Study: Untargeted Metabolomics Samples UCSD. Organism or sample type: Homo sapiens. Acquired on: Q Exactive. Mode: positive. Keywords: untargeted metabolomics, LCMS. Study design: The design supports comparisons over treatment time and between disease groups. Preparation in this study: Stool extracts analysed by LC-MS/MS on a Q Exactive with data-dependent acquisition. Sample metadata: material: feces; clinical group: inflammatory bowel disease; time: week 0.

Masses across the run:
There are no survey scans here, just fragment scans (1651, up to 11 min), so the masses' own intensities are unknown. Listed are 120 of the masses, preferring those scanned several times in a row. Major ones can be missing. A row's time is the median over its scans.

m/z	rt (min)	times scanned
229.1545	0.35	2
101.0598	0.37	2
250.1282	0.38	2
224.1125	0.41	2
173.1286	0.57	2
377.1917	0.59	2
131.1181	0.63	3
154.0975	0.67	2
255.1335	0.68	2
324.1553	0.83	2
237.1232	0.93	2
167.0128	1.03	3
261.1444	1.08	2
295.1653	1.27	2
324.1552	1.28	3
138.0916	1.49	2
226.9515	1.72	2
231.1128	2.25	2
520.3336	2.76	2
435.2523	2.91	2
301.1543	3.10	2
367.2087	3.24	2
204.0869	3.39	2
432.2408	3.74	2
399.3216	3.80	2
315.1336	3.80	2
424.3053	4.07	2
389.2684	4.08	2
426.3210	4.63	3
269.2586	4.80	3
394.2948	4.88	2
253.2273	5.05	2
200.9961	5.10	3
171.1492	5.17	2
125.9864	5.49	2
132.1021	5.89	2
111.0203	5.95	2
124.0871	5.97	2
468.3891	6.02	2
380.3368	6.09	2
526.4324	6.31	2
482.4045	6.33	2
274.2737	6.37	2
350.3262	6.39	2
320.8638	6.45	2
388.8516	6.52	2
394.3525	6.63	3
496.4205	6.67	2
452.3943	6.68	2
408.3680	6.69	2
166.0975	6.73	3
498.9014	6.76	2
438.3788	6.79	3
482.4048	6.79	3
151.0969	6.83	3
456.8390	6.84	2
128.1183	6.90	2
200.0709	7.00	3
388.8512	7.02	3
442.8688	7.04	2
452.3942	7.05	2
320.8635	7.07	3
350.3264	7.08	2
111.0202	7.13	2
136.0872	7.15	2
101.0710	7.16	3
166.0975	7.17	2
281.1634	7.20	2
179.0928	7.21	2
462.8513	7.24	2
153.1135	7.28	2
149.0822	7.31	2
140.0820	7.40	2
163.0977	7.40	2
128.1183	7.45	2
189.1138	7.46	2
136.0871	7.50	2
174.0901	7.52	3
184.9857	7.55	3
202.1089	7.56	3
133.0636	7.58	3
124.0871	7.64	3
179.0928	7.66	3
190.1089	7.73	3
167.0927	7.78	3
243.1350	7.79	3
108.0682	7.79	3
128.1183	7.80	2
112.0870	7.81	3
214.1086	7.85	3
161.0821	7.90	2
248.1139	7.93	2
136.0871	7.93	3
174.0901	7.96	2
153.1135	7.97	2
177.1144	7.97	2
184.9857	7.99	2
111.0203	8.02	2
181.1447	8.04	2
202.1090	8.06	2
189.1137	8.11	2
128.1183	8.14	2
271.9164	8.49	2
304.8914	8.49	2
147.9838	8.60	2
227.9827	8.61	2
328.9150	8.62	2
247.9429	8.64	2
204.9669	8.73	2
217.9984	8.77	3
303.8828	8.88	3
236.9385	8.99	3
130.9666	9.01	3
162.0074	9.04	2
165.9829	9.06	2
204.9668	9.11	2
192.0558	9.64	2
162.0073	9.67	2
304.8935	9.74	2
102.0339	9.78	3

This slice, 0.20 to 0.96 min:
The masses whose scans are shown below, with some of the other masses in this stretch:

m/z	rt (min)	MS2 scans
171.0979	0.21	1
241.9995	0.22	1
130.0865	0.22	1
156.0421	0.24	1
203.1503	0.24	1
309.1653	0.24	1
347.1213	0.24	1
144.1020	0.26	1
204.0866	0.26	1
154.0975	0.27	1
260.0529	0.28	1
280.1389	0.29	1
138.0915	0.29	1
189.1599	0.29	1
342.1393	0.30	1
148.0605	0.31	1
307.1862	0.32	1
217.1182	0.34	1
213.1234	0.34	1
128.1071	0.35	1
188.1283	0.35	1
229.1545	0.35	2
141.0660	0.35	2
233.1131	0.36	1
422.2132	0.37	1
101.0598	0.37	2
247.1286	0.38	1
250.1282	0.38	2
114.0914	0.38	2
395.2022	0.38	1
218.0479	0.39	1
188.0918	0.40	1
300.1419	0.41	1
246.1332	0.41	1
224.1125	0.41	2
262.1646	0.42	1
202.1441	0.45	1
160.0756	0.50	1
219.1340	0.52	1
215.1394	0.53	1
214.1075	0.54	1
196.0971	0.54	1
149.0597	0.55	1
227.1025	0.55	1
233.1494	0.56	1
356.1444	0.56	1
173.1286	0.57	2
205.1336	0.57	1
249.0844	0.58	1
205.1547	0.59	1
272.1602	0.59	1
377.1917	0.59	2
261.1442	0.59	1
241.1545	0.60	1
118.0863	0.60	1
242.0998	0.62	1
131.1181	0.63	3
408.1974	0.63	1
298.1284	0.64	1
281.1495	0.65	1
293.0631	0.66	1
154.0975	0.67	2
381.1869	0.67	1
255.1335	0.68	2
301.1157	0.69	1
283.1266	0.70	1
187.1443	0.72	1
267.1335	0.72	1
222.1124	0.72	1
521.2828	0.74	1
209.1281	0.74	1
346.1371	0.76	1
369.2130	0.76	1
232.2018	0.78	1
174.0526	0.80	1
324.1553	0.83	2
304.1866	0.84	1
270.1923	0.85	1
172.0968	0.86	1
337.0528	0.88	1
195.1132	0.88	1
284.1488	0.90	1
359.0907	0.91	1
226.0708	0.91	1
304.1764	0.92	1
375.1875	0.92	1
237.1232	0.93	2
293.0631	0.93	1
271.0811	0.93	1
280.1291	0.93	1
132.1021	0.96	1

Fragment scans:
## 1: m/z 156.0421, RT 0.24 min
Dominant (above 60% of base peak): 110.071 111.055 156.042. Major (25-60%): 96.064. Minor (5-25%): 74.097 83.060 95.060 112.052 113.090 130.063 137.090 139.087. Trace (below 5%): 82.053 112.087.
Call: Composition C5H11KNO2+; not identified further. Another ion of the same compound would help confirm this. Much of the strong signal is not assigned to this ion.

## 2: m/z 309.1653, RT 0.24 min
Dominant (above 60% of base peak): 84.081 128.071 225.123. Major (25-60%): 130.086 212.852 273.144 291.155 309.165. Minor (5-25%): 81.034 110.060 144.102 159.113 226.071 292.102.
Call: Formula C12H24N2O7, ion [M+H]+. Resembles fructosyl-lysine (NC(CCCCNCC(=O)C(O)C(O)C(O)CO)C(=O)O) but not peak for peak; possibly an isomer. Belongs to Carboxylic acids and derivatives.
Peaks:
- 309.165 C12H25N2O7+ precursor
- 291.155 C12H23N2O6+
- 273.144 C12H21N2O5+
- 225.123 C11H17N2O3+
- 159.113 C7H15N2O2+
- 130.086 C6H12NO2+
- 128.071 C6H10NO2+
- 110.060 C6H8NO+
- 84.081 C5H10N+
- 81.034 C5H5O+

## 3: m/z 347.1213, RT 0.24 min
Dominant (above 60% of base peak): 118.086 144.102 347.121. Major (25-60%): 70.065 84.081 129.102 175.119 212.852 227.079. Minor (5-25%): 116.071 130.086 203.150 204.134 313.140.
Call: Comes out with scan 2, and together they fit one molecule, C12H24N2O7, as [M+H]+ there and [M+K]+ here. Going by this scan only: Fragments with one fitting formula: 144.102 C7H14NO2+, 130.086 C6H12NO2+, 129.102 C6H13N2O+, 118.086 C5H12NO2+, 116.071 C5H10NO2+, 84.081 C5H10N+, 70.065 C4H8N+. Often a marker: 84.081 (lysine or pipecolate immonium), 70.065 (proline immonium); isomers are possible. Formula: undetermined. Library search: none.

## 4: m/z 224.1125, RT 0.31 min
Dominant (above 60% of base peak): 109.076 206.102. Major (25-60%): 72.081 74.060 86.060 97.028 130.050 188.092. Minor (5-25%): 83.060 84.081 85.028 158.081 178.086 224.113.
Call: Mass differences fit H2O to 206.102, 2 H2O to 188.092. Fragments with one fitting formula: 158.081 C7H12NO3+, 109.076 C6H9N2+, 86.060 C4H8NO+, 84.081 C5H10N+, 83.060 C4H7N2+, 74.060 C3H8NO+, 72.081 C4H10N+. Often a marker: 84.081 (lysine or pipecolate immonium); isomers are possible. Formula: undetermined. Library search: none.

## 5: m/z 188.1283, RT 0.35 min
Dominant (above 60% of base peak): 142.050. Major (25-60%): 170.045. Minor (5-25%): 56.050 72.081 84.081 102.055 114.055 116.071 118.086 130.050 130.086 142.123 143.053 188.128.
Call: Likely formula C9H17NO3 ([M+H]+, ion C9H18NO3+). Much of the strong signal is not assigned to this ion.

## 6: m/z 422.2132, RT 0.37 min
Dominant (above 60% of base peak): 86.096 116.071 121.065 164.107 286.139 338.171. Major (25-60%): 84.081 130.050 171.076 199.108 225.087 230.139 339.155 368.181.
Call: Mass differences fit 3 H2O to 368.181. Fragments with one fitting formula: 171.076 C7H11N2O3+, 164.107 C10H14NO+, 130.050 C5H8NO3+, 121.065 C8H9O+, 116.071 C5H10NO2+, 86.096 C5H12N+, 84.081 C5H10N+. Often a marker: 86.096 (leucine or isoleucine immonium), 84.081 (lysine or pipecolate immonium); isomers are possible. Candidate ion formulas, none certain: C17H32N3O9+ 0.34. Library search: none.

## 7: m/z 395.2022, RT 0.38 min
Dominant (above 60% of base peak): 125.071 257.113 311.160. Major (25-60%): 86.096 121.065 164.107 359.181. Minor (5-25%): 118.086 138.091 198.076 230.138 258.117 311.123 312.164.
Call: Best ion formula, uncertain: C16H31N2O9+. A better scan would help confirm this.
Peaks:
- 359.181 C16H27N2O7+
- 311.160 C15H23N2O5+
- 311.123 C14H19N2O6+
- 230.138 C11H20NO4+
- 198.076 C9H12NO4+
- 164.107 C10H14NO+
- 138.091 C8H12NO+
- 125.071 C6H9N2O+
- 121.065 C8H9O+
- 118.086 C5H12NO2+
- 86.096 C5H12N+

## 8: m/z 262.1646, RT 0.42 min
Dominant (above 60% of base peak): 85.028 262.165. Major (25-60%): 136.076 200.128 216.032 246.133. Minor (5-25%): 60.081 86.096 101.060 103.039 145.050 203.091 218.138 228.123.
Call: Likely formula C12H23NO5 ([M+H]+, ion C12H24NO5+).
Peaks:
- 262.165 C12H24NO5+ precursor
- 246.133 C11H20NO5+
- 228.123 C11H18NO4+
- 218.138 C10H20NO4+
- 203.091 C9H15O5+
- 200.128 C10H18NO3+
- 145.050 C6H9O4+
- 136.076 C8H10NO+
- 103.039 C4H7O3+
- 101.060 C5H9O2+
- 86.096 C5H12N+
- 85.028 C4H5O2+
- 60.081 C3H10N+

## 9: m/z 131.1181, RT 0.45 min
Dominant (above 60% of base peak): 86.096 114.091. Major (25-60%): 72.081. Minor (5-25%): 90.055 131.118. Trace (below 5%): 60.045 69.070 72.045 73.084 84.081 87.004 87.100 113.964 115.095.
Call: Best ion formula, uncertain: C6H15N2O+. A better scan would help confirm this.
Peaks:
- 131.118 C6H15N2O+ precursor
- 114.091 C6H12NO+
- 86.096 C5H12N+
- 72.081 C4H10N+
- 72.045 C3H6NO+

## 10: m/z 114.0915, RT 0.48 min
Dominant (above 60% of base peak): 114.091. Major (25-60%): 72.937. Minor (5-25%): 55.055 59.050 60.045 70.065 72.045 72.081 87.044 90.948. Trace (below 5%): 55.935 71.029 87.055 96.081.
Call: Composition C6H12NO+; not identified further.
Chance of each structure for C6H13NO2 [M+H-H2O]+:
- Aminocaproic acid, NCCCCCC(=O)O, p=13%
- 5-amino-3-methylpentanoic acid, CC(CCN)CC(=O)O, p=4%
- none of these, p=83%
Peaks:
- 114.091 C6H12NO+ precursor
- 96.081 C6H10N+
- 72.081 C4H10N+
- 72.045 C3H6NO+
- 70.065 C4H8N+
- 60.045 C2H6NO+
- 59.050 C3H7O+
- 55.055 C4H7+

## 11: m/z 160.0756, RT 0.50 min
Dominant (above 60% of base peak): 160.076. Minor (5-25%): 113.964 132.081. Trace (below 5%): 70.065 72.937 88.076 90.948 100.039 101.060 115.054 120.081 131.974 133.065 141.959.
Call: Composition C10H10NO+; not identified further. May be an in-source fragment.

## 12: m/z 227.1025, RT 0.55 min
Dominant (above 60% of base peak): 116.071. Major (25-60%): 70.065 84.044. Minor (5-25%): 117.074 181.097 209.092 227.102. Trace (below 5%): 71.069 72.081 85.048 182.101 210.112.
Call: C10H14N2O4, seen as [M+H]+. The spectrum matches PyroGlu-Pro, C1CC(C(=O)N2CCCC2C(=O)O)NC1=O (MSI level 2). Class: Organic acids and derivatives > Carboxylic acids and derivatives.
Peaks:
- 227.102 C10H15N2O4+ precursor
- 209.092 C10H13N2O3+
- 181.097 C9H13N2O2+
- 116.071 C5H10NO2+
- 84.044 C4H6NO+
- 72.081 C4H10N+
- 70.065 C4H8N+ pyrrolinium (proline/pyrrolidine immonium)

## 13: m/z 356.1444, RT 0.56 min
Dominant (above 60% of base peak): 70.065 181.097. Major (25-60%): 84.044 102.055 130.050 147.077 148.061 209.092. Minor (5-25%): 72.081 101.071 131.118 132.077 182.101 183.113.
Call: Likely formula C15H21N3O7 ([M+H]+, ion C15H22N3O7+). Class: Polypeptides.
Chance of each structure:
- O=C(O)CCC(NC(=O)C1CCCN1C(=O)C1CCC(=O)N1)C(=O)O as [M+H]+ (in silico), p=18%
- Glu-Pro-Glu, NC(CCC(=O)O)C(=O)N1CCCC1C(=O)NC(CCC(=O)O)C(=O)O as [M+H-H2O]+, p=4%
- none of these, p=78%
Peaks:
- 209.092 C10H13N2O3+
- 183.113 C9H15N2O2+
- 181.097 C9H13N2O2+
- 148.061 C5H10NO4+
- 147.077 C5H11N2O3+
- 132.077 C4H10N3O2+
- 131.118 C6H15N2O+
- 130.050 C5H8NO3+
- 102.055 C4H8NO2+
- 101.071 C4H9N2O+
- 84.044 C4H6NO+
- 72.081 C4H10N+
- 70.065 C4H8N+

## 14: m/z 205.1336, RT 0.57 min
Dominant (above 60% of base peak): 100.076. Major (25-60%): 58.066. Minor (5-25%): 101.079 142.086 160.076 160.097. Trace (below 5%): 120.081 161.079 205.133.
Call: Best ion formula, uncertain: C12H17N2O+. Another ion of the same compound would help confirm this.
Peaks:
- 205.133 C12H17N2O+ precursor
- 160.076 C10H10NO+
- 100.076 C5H10NO+
- 58.066 C3H8N+

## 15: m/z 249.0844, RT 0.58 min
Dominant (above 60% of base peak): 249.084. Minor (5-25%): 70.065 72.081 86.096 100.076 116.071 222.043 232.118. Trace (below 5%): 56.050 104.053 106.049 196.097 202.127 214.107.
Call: Elutes with scan 12, and together they fit one molecule, C10H14N2O4, as [M+H]+ there and [M+Na]+ here. That would make the ion C10H14N2NaO4+.

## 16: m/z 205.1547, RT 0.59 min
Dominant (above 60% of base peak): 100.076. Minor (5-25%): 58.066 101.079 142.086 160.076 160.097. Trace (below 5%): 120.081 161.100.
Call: Composition C9H21N2O3+; not identified further.
Peaks:
- 160.097 C7H14NO3+
- 142.086 C7H12NO2+
- 100.076 C5H10NO+
- 58.066 C3H8N+

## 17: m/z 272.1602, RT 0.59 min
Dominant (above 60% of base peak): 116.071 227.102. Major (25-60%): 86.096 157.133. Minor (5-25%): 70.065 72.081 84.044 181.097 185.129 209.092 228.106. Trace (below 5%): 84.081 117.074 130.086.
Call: Likely formula C12H21N3O4 ([M+H]+, ion C12H22N3O4+).
Peaks:
- 227.102 C10H15N2O4+
- 209.092 C10H13N2O3+
- 185.129 C9H17N2O2+
- 181.097 C9H13N2O2+
- 157.133 C8H17N2O+
- 116.071 C5H10NO2+
- 86.096 C5H12N+
- 84.081 C5H10N+
- 84.044 C4H6NO+
- 72.081 C4H10N+
- 70.065 C4H8N+

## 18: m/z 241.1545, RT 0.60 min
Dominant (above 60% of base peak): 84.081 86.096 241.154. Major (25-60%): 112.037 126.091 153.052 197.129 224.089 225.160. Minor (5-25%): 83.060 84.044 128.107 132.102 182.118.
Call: Composition C12H21N2O3+; not identified further.
Peaks:
- 241.154 C12H21N2O3+ precursor
- 197.129 C10H17N2O2+
- 182.118 C10H16NO2+
- 132.102 C6H14NO2+
- 128.107 C7H14NO+
- 126.091 C7H12NO+
- 86.096 C5H12N+
- 84.081 C5H10N+
- 84.044 C4H6NO+
- 83.060 C4H7N2+

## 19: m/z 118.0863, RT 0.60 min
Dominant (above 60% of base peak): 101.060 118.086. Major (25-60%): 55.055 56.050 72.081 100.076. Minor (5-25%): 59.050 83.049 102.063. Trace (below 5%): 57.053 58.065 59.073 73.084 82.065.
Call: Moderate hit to 5-aminopentanoate, NCCCCC(=O)O; C5H11NO2 as [M+H]+. The formula is firmer than the structure. The isomer 3-Amino-2,2-dimethylpropanoic acid (CC(C)(CN)C(=O)O) fits about as well. Class: Carboxylic acids and derivatives.
Peaks:
- 118.086 C5H12NO2+ precursor
- 101.060 C5H9O2+
- 100.076 C5H10NO+
- 83.049 C5H7O+
- 82.065 C5H8N+
- 72.081 C4H10N+
- 59.050 C3H7O+
- 58.065 C3H8N+
- 56.050 C3H6N+
- 55.055 C4H7+

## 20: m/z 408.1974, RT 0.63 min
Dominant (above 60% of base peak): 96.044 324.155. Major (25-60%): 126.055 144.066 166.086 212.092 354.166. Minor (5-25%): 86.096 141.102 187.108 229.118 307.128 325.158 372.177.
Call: Likely formula C16H29N3O9 ([M+H]+, ion C16H30N3O9+).
Peaks:
- 372.177 C16H26N3O7+
- 354.166 C16H24N3O6+
- 324.155 C15H22N3O5+
- 307.128 C15H19N2O5+
- 229.118 C10H17N2O4+
- 212.092 C10H14NO4+
- 187.108 C8H15N2O3+
- 166.086 C9H12NO2+
- 144.066 C6H10NO3+
- 141.102 C7H13N2O+
- 126.055 C6H8NO2+
- 96.044 C5H6NO+
- 86.096 C5H12N+

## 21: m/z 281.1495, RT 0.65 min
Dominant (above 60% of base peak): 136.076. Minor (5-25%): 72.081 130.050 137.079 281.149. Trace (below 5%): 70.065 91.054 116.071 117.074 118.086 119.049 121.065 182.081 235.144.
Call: C14H20N2O4, seen as [M+H]+. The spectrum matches Tyrosyl-Valine, CC(C)C(NC(=O)C(N)Cc1ccc(O)cc1)C(=O)O (MSI level 2). Belongs to Organic acids and derivatives / Carboxylic acids and derivatives.
Peaks:
- 281.149 C14H21N2O4+ precursor
- 235.144 C13H19N2O2+
- 182.081 C9H12NO3+
- 136.076 C8H10NO+ tyrosine immonium
- 121.065 C8H9O+
- 119.049 C8H7O+
- 118.086 C5H12NO2+
- 116.071 C5H10NO2+
- 91.054 C7H7+ benzyl/tropylium
- 72.081 C4H10N+ valine immonium
- 70.065 C4H8N+

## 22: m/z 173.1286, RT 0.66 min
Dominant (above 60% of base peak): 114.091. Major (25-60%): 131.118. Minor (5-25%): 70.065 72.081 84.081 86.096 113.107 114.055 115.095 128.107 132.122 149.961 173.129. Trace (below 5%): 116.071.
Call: Level 3: C8H16N2O2 | [M+H]+ | N-(4-acetamidobutyl)acetamide or isomer | CC(=O)NCCCCNC(C)=O. Class: Carboxylic acids and derivatives.
Peaks:
- 173.129 C8H17N2O2+ precursor
- 131.118 C6H15N2O+
- 128.107 C7H14NO+
- 116.071 C5H10NO2+
- 114.091 C6H12NO+
- 113.107 C6H13N2+
- 86.096 C5H12N+
- 84.081 C5H10N+
- 72.081 C4H10N+
- 70.065 C4H8N+

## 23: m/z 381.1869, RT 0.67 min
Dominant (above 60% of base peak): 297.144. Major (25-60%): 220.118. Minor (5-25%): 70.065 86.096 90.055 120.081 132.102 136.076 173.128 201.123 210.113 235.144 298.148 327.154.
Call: Best ion formula, uncertain: C15H29N2O9+. The call may need more than this one scan.
Peaks:
- 327.154 C15H23N2O6+
- 297.144 C14H21N2O5+
- 235.144 C13H19N2O2+
- 220.118 C9H18NO5+
- 201.123 C9H17N2O3+
- 173.128 C8H17N2O2+
- 136.076 C8H10NO+
- 132.102 C6H14NO2+
- 120.081 C8H10N+
- 90.055 C3H8NO2+
- 86.096 C5H12N+
- 70.065 C4H8N+

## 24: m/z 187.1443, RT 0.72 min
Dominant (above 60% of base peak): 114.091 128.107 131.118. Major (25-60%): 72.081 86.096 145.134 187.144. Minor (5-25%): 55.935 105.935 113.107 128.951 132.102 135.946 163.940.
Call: Composition C9H19N2O2+; not identified further. Class: Carboxylic acids and derivatives. May be an in-source fragment.
Peaks:
- 187.144 C9H19N2O2+ precursor
- 145.134 C7H17N2O+
- 132.102 C6H14NO2+
- 131.118 C6H15N2O+
- 128.107 C7H14NO+
- 114.091 C6H12NO+
- 113.107 C6H13N2+
- 86.096 C5H12N+
- 72.081 C4H10N+

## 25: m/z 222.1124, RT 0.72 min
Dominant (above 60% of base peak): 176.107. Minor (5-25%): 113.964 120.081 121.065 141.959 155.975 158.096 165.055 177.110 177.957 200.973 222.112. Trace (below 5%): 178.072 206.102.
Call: Likely formula C12H15NO3 ([M+H]+, ion C12H16NO3+).
Chance of each structure for C12H15NO3 [M+H]+:
- 2-(2-oxopropylamino)-3-phenylpropanoic acid, CC(=O)CNC(Cc1ccccc1)C(=O)O, p=15%
- none of these, p=85%
Peaks:
- 222.112 C12H16NO3+ precursor
- 176.107 C11H14NO+
- 165.055 C9H9O3+
- 158.096 C11H12N+
- 121.065 C8H9O+
- 120.081 C8H10N+

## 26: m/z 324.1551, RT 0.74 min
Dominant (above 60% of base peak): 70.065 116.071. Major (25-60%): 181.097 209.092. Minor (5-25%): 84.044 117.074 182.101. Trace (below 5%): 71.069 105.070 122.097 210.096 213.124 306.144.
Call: Likely formula C15H21N3O5 ([M+H]+, ion C15H22N3O5+).
Chance of each structure:
- O=C1CCC(C(=O)N2CCCC2C(=O)N2CCCC2C(=O)O)N1 as [M+H]+ (in silico), p=23%
- Glu-Pro-Pro, NC(CCC(=O)O)C(=O)N1CCCC1C(=O)N1CCCC1C(=O)O as [M+H-H2O]+, p=5%
- none of these, p=72%
Peaks:
- 209.092 C10H13N2O3+
- 181.097 C9H13N2O2+
- 116.071 C5H10NO2+
- 84.044 C4H6NO+
- 70.065 C4H8N+

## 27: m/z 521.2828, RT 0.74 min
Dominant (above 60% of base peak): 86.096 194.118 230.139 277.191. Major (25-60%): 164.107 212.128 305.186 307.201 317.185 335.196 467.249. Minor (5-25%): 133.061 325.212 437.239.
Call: Likely formula C22H40N4O10 ([M+H]+, ion C22H41N4O10+). Class: Carboxylic acids and derivatives.
Peaks:
- 467.249 C22H35N4O7+
- 325.212 C17H29N2O4+
- 307.201 C17H27N2O3+
- 277.191 C16H25N2O2+
- 230.139 C11H20NO4+
- 212.128 C11H18NO3+
- 194.118 C11H16NO2+
- 164.107 C10H14NO+
- 133.061 C4H9N2O3+
- 86.096 C5H12N+

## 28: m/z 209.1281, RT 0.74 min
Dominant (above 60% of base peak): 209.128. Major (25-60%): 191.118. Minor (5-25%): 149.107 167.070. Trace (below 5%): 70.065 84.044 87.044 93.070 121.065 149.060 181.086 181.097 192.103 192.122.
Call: Composition C11H17N2O2+; not identified further.
Peaks:
- 209.128 C11H17N2O2+ precursor
- 192.103 C11H14NO2+
- 191.118 C11H15N2O+
- 181.097 C9H13N2O2+
- 149.107 C9H13N2+
- 149.060 C9H9O2+
- 121.065 C8H9O+
- 93.070 C7H9+
- 87.044 C4H7O2+
- 84.044 C4H6NO+
- 70.065 C4H8N+

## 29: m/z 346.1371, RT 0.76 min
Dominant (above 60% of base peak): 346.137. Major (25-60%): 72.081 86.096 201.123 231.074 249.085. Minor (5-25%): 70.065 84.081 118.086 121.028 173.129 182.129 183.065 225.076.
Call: Elutes with scan 26, and together they fit one molecule, C15H21N3O5, as [M+H]+ there and [M+Na]+ here. So this ion is probably C15H21N3NaO5+.
Peaks:
- 346.137 C15H21N3NaO5+ precursor
- 249.085 C10H14N2NaO4+
- 231.074 C10H12N2NaO3+
- 225.076 C11H13O5+
- 201.123 C9H17N2O3+
- 183.065 C9H11O4+
- 182.129 C9H16N3O+
- 173.129 C8H17N2O2+
- 121.028 C7H5O2+
- 118.086 C5H12NO2+
- 86.096 C5H12N+
- 84.081 C5H10N+
- 72.081 C4H10N+
- 70.065 C4H8N+

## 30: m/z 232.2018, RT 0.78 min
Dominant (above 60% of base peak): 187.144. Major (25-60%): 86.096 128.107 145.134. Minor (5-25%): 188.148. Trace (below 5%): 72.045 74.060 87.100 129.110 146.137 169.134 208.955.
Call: Likely formula C11H22N2O2 ([M+NH4]+, ion C11H26N3O2+). Class: Carboxylic acids and derivatives.
Peaks:
- 187.144 C9H19N2O2+
- 169.134 C9H17N2O+
- 145.134 C7H17N2O+
- 128.107 C7H14NO+
- 86.096 C5H12N+

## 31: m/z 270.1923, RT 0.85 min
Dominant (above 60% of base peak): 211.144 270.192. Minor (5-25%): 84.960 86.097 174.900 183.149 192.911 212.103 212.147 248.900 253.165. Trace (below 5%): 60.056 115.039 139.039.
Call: Likely formula C12H23N5O2 ([M+H]+, ion C12H24N5O2+). Class: Carboxylic acids and derivatives.
Chance of each structure for C12H23N5O2 [M+H]+:
- cyclo(L-Leu-Arg), CC(C)CC1NC(=O)C(CCCNC(=N)N)NC1=O, p=36%
- CCC(C)C1NC(=O)C(CCCNC(=N)N)NC1=O (in silico), p=8%
- none of these, p=56%
Peaks:
- 270.192 C12H24N5O2+ precursor
- 253.165 C12H21N4O2+
- 211.144 C11H19N2O2+
- 183.149 C10H19N2O+
- 86.097 C5H12N+

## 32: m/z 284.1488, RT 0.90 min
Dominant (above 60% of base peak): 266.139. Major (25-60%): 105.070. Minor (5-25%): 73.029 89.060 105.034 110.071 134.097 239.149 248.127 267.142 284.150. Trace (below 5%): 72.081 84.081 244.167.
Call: Likely formula C14H21NO5 ([M+H]+, ion C14H22NO5+).
Chance of each structure for C14H21NO5 [M+H]+:
- 3,4,5,6-tetrahydroxy-2-(2-phenylethylamino)hexanal, O=CC(NCCc1ccccc1)C(O)C(O)C(O)CO, p=14%
- OCC1OC(O)(CNCCc2ccccc2)C(O)C1O (in silico), p=5%
- OC1COC(O)(CNCCc2ccccc2)C(O)C1O (in silico), p=5%
- OCC1(O)OC(CNCCc2ccccc2)C(O)C1O, p=3%
- none of these, p=73%
Peaks:
- 284.150 C14H22NO5+ precursor
- 266.139 C14H20NO4+
- 134.097 C9H12N+
- 105.070 C8H9+
- 105.034 C7H5O+
- 89.060 C4H9O2+
- 84.081 C5H10N+
- 73.029 C3H5O2+
- 72.081 C4H10N+

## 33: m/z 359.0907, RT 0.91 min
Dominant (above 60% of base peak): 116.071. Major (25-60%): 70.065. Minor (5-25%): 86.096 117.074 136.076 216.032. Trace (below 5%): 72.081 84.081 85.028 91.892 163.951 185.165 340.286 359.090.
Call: Likely formula C14H18N2O7S ([M+H]+, ion C14H19N2O7S+). Class: Carboxylic acids and derivatives.
Chance of each structure for C14H18N2O7S [M+H]+:
- NC(Cc1ccc(OS(=O)(=O)O)cc1)C(=O)N1CCCC1C(=O)O (in silico), p=21%
- none of these, p=79%
Peaks:
- 359.090 C14H19N2O7S+ precursor
- 216.032 C8H10NO4S+
- 136.076 C8H10NO+
- 116.071 C5H10NO2+
- 86.096 C5H12N+
- 70.065 C4H8N+

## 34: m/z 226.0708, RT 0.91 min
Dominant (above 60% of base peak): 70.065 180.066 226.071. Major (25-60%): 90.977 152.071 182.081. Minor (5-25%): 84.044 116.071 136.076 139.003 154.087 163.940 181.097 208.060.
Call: Likely formula C10H11NO5 ([M+H]+, ion C10H12NO5+).
Peaks:
- 226.071 C10H12NO5+ precursor
- 208.060 C10H10NO4+
- 182.081 C9H12NO3+
- 180.066 C9H10NO3+
- 154.087 C8H12NO2+
- 152.071 C8H10NO2+
- 136.076 C8H10NO+
- 84.044 C4H6NO+
- 70.065 C4H8N+

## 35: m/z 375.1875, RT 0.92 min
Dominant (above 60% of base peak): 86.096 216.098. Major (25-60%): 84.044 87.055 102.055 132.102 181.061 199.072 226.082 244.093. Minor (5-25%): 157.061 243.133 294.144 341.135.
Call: Likely formula C15H26N4O7 ([M+H]+, ion C15H27N4O7+).
Chance of each structure for C15H26N4O7 [M+H]+:
- Asn-Glu-Ile, CCC(C)C(NC(=O)C(CCC(=O)O)NC(=O)C(N)CC(N)=O)C(=O)O, p=7%
- Asn-Glu-Leu, CC(C)CC(NC(=O)C(CCC(=O)O)NC(=O)C(N)CC(N)=O)C(=O)O, p=6%
- none of these, p=87%
Peaks:
- 294.144 C14H20N3O4+
- 244.093 C9H14N3O5+
- 243.133 C11H19N2O4+
- 226.082 C9H12N3O4+
- 216.098 C8H14N3O4+
- 199.072 C8H11N2O4+
- 181.061 C8H9N2O3+
- 157.061 C6H9N2O3+
- 132.102 C6H14NO2+
- 102.055 C4H8NO2+
- 87.055 C3H7N2O+
- 86.096 C5H12N+
- 84.044 C4H6NO+

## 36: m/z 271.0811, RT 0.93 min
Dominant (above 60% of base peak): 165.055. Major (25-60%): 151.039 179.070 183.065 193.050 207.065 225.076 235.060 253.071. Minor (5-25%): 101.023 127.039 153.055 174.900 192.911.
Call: Likely formula C12H14O7 ([M+H]+, ion C12H15O7+).
Peaks:
- 253.071 C12H13O6+
- 235.060 C12H11O5+
- 225.076 C11H13O5+
- 207.065 C11H11O4+
- 193.050 C10H9O4+
- 183.065 C9H11O4+
- 179.070 C10H11O3+
- 165.055 C9H9O3+
- 153.055 C8H9O3+
- 151.039 C8H7O3+
- 127.039 C6H7O3+
- 101.023 C4H5O3+

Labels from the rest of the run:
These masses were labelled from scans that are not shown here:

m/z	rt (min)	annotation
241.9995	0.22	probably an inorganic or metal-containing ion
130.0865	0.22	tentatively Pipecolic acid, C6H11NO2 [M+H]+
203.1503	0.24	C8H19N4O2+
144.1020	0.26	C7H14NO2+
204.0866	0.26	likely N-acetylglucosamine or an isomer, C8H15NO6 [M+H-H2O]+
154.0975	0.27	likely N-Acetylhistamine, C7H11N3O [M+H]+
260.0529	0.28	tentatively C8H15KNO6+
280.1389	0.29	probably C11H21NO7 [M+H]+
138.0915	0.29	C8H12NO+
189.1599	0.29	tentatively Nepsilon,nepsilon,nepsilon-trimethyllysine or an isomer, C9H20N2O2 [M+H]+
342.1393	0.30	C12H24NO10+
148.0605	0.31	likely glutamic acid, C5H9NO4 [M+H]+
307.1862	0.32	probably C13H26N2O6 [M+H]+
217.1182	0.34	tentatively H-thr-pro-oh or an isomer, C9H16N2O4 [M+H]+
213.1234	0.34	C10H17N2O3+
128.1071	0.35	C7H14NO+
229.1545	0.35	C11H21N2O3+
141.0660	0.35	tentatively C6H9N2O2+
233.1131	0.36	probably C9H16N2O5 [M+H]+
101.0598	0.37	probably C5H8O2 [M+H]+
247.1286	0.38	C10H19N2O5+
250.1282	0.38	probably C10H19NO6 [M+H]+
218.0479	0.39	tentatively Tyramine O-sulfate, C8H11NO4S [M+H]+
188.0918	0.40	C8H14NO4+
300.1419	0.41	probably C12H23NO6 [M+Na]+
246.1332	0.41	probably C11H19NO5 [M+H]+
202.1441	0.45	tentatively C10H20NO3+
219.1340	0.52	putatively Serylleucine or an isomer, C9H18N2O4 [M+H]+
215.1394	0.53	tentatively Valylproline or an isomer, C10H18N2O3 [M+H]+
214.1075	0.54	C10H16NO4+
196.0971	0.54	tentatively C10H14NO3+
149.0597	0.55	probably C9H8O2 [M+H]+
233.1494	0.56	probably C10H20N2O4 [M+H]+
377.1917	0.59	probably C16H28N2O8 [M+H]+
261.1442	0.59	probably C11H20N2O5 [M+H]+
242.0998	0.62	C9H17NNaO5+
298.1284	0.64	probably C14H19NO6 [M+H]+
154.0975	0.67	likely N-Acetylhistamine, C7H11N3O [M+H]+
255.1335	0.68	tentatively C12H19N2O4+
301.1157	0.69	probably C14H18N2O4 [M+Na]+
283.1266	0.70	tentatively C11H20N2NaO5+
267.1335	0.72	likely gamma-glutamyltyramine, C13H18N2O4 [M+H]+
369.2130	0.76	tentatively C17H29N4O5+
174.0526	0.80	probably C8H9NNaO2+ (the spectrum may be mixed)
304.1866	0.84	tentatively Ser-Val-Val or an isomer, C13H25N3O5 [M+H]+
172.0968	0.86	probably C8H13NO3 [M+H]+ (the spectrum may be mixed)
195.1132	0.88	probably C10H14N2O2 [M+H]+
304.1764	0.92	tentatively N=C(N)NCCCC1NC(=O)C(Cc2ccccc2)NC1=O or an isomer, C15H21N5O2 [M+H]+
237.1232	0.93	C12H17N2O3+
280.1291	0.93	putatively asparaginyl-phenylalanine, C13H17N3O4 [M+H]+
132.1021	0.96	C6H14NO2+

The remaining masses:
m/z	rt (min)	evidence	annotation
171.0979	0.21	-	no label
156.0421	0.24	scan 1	probably C5H11KNO2+ (the spectrum may be mixed)
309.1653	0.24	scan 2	tentatively fructosyl-lysine or an isomer, C12H24N2O7 [M+H]+
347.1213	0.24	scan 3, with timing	probably [M+K]+ of the molecule that gives 309.1653 (tentatively fructosyl-lysine or an isomer)
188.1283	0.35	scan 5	probably C9H17NO3 [M+H]+ (the spectrum may be mixed)
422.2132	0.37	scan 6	no label
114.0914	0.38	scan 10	C6H12NO+
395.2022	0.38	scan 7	tentatively C16H31N2O9+
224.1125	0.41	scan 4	no label
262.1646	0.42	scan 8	probably C12H23NO5 [M+H]+
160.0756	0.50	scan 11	probably C10H10NO+
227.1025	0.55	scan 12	putatively PyroGlu-Pro, C10H14N2O4 [M+H]+
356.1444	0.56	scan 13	probably C15H21N3O7 [M+H]+
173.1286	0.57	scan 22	tentatively N-(4-acetamidobutyl)acetamide or an isomer, C8H16N2O2 [M+H]+
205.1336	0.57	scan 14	tentatively C12H17N2O+
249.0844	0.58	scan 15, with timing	probably [M+Na]+ of the molecule that gives 227.1025 (putatively PyroGlu-Pro)
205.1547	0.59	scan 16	C9H21N2O3+
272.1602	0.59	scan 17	probably C12H21N3O4 [M+H]+
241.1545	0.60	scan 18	C12H21N2O3+
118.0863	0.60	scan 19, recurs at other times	tentatively 5-aminopentanoate or an isomer, C5H11NO2 [M+H]+ (perhaps background, or a peak's tail)
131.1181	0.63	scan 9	tentatively C6H15N2O+
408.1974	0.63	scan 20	probably C16H29N3O9 [M+H]+
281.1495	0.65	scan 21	putatively Tyrosyl-Valine, C14H20N2O4 [M+H]+
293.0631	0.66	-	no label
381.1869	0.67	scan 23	tentatively C15H29N2O9+
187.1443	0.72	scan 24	C9H19N2O2+
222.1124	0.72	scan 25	probably C12H15NO3 [M+H]+
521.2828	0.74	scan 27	probably C22H40N4O10 [M+H]+
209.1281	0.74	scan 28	C11H17N2O2+
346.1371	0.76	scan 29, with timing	probably [M+Na]+ of the molecule that gives 324.1553 (C15H21N3O5)
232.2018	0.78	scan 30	probably C11H22N2O2 [M+NH4]+
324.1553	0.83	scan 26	probably C15H21N3O5 [M+H]+
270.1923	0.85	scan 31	probably C12H23N5O2 [M+H]+
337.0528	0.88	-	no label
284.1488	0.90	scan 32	probably C14H21NO5 [M+H]+
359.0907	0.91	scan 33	probably C14H18N2O7S [M+H]+
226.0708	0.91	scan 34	probably C10H11NO5 [M+H]+
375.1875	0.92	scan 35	probably C15H26N4O7 [M+H]+
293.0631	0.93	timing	probably [M+Na]+ of the molecule that gives 271.0811 (C12H14O7)
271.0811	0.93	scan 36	probably C12H14O7 [M+H]+

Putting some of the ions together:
- At 0.24 min, 2 masses probably come from one molecule, tentatively fructosyl-lysine or an isomer (C12H24N2O7): 309.1653 [M+H]+ and 347.1213 [M+K]+.
- At 0.55 min, 2 masses probably come from one molecule, putatively PyroGlu-Pro (C10H14N2O4): 227.1025 [M+H]+ and 249.0844 [M+Na]+.
- At 0.83 min, 2 masses probably come from one molecule, C15H21N3O5: 324.1553 [M+H]+ and 346.1371 [M+Na]+.
- At 0.93 min, 2 masses probably come from one molecule, C12H14O7: 271.0811 [M+H]+ and 293.0631 [M+Na]+.